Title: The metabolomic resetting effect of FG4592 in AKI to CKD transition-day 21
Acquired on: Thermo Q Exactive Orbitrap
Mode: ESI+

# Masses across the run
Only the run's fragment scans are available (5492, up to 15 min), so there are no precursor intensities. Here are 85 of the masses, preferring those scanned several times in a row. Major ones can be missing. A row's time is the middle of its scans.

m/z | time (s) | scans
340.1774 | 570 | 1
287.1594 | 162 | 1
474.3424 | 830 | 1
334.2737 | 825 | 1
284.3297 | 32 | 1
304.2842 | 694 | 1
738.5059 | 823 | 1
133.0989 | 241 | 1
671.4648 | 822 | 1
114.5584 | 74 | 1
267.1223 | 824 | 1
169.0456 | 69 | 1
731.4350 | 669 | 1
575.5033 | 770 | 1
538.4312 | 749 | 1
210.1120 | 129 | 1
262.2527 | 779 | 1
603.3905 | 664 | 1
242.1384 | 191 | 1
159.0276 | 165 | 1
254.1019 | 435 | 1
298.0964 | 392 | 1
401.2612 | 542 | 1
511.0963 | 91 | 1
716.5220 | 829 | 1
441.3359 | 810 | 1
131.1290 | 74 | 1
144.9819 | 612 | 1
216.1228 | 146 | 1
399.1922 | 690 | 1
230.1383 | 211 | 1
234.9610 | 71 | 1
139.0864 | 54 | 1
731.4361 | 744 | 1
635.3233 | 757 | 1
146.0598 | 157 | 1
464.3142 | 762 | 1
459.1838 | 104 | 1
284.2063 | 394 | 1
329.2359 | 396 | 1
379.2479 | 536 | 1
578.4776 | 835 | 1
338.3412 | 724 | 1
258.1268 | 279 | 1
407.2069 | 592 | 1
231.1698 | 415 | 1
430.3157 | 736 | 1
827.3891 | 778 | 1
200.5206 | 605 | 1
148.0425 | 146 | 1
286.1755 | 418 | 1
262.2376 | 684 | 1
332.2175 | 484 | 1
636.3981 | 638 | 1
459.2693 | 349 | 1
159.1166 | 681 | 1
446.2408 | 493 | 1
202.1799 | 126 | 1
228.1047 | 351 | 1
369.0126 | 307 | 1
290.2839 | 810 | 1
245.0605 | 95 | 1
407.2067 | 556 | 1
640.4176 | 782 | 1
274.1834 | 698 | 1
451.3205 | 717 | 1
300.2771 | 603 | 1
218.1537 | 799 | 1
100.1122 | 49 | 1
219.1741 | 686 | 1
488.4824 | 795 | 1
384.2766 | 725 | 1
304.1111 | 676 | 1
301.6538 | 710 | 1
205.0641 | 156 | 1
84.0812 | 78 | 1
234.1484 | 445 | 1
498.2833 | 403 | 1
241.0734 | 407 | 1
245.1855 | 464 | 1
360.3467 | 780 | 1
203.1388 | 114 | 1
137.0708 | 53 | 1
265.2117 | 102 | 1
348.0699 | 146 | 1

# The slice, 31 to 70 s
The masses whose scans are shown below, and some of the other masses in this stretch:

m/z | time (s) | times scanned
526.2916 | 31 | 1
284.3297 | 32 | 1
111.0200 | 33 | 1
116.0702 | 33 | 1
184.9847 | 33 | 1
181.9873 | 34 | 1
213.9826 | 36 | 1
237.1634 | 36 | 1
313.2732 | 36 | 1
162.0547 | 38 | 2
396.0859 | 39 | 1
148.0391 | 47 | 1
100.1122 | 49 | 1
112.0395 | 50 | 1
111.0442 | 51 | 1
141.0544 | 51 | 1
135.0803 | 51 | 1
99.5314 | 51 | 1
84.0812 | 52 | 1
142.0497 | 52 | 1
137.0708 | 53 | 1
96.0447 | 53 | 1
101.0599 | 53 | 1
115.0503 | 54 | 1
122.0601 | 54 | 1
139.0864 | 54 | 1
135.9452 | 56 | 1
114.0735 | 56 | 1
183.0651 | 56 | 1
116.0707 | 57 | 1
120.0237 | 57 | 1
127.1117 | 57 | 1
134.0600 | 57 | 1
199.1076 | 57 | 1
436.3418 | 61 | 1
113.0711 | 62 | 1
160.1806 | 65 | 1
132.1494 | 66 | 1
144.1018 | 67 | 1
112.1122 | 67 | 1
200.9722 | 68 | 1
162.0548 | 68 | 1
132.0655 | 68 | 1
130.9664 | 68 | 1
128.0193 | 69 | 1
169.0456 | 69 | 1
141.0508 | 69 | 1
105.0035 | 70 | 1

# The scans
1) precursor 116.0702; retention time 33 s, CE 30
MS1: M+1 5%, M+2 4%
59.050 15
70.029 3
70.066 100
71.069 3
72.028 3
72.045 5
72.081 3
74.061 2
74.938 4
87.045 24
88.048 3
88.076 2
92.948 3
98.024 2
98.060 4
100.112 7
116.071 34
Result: [M+H]+ of C5H9NO2, probably Proline, O=C(O)C1CCCN1. Confidence 0.79. Class: Carboxylic acids and derivatives.
Ranked candidates for C5H9NO2 [M+H]+:
  Proline, O=C(O)C1CCCN1 79%
  other 21%
Peak formulas, by exact mass:
  59.050 = C3H7O+
  70.066 = C4H8N+ pyrrolinium (proline/pyrrolidine immonium)
  72.045 = C3H6NO+
  87.045 = C4H7O2+
  116.071 = C5H10NO2+ precursor

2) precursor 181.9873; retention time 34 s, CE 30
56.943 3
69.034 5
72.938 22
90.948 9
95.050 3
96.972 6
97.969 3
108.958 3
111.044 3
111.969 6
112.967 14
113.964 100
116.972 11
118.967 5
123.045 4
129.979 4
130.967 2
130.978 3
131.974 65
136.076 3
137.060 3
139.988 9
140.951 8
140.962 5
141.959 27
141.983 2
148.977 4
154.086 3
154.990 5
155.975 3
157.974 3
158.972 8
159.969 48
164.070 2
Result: Likely inorganic or metal-containing ion. Confidence 0.80. The spectrum may be mixed.

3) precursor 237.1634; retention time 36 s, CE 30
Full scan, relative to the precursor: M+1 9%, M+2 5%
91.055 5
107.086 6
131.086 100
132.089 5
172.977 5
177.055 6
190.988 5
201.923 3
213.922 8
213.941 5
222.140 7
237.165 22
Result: The ion is C18H21+. A better scan would help confirm this. Confidence 0.92.
Peak formulas, by exact mass:
  91.055 = C7H7+
  107.086 = C8H11+
  131.086 = C10H11+
  237.165 = C18H21+ precursor

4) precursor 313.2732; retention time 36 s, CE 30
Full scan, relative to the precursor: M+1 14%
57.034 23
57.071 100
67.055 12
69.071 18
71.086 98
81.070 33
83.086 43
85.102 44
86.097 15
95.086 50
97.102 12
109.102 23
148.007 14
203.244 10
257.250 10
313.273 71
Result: By mass alone: 109.102 C8H13+, 97.102 C7H13+, 95.086 C7H11+, 86.097 C5H12N+, 81.070 C6H9+, 71.086 C5H11+, 67.055 C5H7+. No formula scored well. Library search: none.

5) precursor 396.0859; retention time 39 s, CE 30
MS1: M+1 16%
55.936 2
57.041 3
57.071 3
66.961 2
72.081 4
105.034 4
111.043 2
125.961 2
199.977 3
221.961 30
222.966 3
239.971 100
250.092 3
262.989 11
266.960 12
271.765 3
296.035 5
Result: Likely inorganic or metal-containing ion. Confidence 0.80.

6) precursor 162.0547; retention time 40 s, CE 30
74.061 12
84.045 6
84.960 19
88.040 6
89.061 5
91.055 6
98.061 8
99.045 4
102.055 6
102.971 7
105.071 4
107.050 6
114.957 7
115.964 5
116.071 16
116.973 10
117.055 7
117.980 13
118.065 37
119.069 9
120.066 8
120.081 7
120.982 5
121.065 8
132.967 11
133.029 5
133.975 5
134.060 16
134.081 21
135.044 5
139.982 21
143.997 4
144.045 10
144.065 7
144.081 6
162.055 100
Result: Ion C9H8NO2+, likely [M+H]+ of C9H7NO2; structure open. The spectrum may be mixed.

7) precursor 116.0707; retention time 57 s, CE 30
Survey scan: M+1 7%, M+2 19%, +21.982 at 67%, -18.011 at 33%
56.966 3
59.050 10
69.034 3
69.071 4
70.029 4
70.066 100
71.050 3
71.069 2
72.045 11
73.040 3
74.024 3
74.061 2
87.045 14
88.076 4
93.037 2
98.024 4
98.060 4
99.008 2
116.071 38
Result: [M+H]+ of C5H9NO2, probably Proline, O=C(O)C1CCCN1. Confidence 0.81.
Ranked candidates for C5H9NO2 [M+H]+:
  Proline, O=C(O)C1CCCN1 81%
  other 19%
Peak formulas, by exact mass:
  59.050 = C3H7O+
  70.066 = C4H8N+ pyrrolinium (proline/pyrrolidine immonium)
  72.045 = C3H6NO+
  87.045 = C4H7O2+
  98.060 = C5H8NO+
  116.071 = C5H10NO2+ precursor

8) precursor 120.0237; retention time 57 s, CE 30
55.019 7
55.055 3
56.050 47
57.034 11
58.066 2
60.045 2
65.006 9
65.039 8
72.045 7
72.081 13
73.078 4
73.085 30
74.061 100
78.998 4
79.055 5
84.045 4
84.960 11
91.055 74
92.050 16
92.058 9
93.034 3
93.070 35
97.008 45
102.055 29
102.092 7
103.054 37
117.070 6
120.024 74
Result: No formula scored well. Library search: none. The spectrum may be mixed.

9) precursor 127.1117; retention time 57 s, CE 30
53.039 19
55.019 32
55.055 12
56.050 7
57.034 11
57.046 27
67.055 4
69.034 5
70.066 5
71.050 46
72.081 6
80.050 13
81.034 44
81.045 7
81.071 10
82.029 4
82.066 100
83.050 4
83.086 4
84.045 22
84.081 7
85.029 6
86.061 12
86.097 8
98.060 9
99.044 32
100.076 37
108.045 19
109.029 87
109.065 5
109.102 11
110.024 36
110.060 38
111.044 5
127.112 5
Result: Ion C8H15O+, likely [M+H]+ of C8H14O; structure open. The spectrum may be mixed.

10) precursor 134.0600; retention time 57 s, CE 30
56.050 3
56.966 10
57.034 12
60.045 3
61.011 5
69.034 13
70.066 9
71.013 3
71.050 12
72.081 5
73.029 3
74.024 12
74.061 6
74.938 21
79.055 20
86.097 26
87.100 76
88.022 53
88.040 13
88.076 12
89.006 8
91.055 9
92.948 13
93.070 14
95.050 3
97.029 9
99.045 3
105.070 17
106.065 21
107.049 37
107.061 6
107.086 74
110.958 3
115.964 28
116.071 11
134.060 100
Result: Ion C8H8NO+, likely [M+H]+ of C8H7NO; structure open. The spectrum may be mixed.

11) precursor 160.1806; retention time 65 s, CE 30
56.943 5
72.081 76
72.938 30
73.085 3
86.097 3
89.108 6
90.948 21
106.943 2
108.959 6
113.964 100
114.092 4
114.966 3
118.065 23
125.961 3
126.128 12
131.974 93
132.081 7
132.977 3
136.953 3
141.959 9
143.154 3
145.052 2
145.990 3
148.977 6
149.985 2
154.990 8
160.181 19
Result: Best ion formula, uncertain: C8H22N3+. The call may need more than this one scan. Much of the strong signal is not assigned to this ion. The spectrum may be mixed.

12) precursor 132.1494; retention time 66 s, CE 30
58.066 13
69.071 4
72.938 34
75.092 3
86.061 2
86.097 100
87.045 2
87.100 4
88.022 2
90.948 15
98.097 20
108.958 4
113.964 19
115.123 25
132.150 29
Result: Ion C6H18N3+, likely [M+H]+ of C6H17N3; structure open. Confidence 0.91. Class: Organonitrogen compounds.
Ranked candidates for C6H17N3 [M+H]+:
  Bis(3-aminopropyl)amine, NCCCNCCCN 39%
  N'-(aminomethyl)pentane-1,5-diamine, NCCCCCNCN 5%
  other 56%
Peak formulas, by exact mass:
  58.066 = C3H8N+
  86.097 = C5H12N+
  115.123 = C6H15N2+
  132.150 = C6H18N3+ precursor

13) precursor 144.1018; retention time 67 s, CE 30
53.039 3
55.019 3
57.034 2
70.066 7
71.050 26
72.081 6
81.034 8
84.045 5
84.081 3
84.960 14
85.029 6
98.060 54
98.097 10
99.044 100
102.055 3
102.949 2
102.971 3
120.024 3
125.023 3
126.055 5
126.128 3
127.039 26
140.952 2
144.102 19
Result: The ion is C7H14NO2+. Confidence 0.99.
Peak formulas, by exact mass:
  70.066 = C4H8N+
  71.050 = C4H7O+
  72.081 = C4H10N+
  81.034 = C5H5O+
  84.045 = C4H6NO+
  85.029 = C4H5O2+
  98.060 = C5H8NO+
  98.097 = C6H12N+
  99.044 = C5H7O2+
  144.102 = C7H14NO2+ precursor

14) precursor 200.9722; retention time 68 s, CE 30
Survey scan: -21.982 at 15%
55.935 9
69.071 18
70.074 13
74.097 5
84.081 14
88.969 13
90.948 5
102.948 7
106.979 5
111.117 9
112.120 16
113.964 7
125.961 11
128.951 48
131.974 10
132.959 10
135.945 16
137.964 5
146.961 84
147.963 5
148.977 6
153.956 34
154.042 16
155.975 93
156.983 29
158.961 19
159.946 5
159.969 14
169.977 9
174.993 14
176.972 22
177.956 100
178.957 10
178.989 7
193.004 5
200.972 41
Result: Likely inorganic or metal-containing ion. Confidence 0.80.

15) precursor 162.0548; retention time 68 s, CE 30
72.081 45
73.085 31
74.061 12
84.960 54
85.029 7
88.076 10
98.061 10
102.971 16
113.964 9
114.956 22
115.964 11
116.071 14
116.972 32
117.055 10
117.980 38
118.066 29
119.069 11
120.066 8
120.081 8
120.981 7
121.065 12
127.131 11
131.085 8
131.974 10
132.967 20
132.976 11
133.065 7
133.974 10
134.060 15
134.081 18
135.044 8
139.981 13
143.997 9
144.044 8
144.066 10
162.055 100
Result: Best ion formula, uncertain: C9H8NO2+. Much of the strong signal is not assigned to this ion. The spectrum may be mixed.

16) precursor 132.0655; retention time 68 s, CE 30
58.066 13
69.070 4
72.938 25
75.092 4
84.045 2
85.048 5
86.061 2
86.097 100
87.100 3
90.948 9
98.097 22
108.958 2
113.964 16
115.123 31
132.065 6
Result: The ion is C5H10NO3+. This ion alone may not settle the call. Much of the strong signal is not assigned to this ion. The spectrum may be mixed.

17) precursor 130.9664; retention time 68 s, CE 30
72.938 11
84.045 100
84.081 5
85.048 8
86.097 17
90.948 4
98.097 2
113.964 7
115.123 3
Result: No formula scored well. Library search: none. The spectrum may be mixed.

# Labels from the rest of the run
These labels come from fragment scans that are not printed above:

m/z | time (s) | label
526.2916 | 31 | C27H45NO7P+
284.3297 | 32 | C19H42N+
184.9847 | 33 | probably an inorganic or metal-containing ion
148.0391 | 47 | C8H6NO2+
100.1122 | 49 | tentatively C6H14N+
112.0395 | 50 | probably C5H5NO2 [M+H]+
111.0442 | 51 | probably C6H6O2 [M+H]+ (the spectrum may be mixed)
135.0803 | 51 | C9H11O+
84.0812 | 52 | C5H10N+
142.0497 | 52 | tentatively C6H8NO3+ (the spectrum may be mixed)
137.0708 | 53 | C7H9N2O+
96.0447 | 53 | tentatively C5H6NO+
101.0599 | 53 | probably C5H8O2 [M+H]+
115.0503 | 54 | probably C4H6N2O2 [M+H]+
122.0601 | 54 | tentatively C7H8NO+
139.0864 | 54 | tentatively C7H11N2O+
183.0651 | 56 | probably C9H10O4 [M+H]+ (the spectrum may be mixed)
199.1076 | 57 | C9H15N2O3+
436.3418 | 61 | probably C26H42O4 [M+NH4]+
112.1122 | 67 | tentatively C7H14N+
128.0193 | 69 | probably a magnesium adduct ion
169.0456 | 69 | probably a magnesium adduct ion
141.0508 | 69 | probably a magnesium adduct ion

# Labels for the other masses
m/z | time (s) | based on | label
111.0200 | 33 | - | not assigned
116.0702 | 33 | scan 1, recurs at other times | likely Proline, C5H9NO2 [M+H]+ (perhaps background, or a peak's tail)
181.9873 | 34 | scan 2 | probably an inorganic or metal-containing ion
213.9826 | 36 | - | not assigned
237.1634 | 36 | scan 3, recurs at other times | probably C18H21+ (perhaps background, or a peak's tail)
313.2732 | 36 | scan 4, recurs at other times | not assigned (perhaps background, or a peak's tail)
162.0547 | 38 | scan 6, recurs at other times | probably C9H7NO2 [M+H]+ (the spectrum may be mixed) (perhaps background, or a peak's tail)
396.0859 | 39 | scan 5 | probably an inorganic or metal-containing ion
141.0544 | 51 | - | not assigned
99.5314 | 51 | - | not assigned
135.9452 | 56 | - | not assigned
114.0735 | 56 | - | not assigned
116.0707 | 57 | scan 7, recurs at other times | likely Proline, C5H9NO2 [M+H]+ (perhaps background, or a peak's tail)
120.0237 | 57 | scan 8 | not assigned
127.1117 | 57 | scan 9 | probably C8H14O [M+H]+ (the spectrum may be mixed)
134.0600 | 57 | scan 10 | probably C8H7NO [M+H]+ (the spectrum may be mixed)
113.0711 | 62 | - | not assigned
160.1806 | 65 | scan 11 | tentatively C8H22N3+ (the spectrum may be mixed)
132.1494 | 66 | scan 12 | probably C6H17N3 [M+H]+
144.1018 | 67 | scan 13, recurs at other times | C7H14NO2+ (perhaps background, or a peak's tail)
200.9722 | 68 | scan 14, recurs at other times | probably an inorganic or metal-containing ion (perhaps background, or a peak's tail)
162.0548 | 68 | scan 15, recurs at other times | tentatively C9H8NO2+ (the spectrum may be mixed) (perhaps background, or a peak's tail)
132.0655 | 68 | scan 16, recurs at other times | probably C5H10NO3+ (the spectrum may be mixed) (perhaps background, or a peak's tail)
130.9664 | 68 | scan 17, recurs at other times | not assigned (perhaps background, or a peak's tail)
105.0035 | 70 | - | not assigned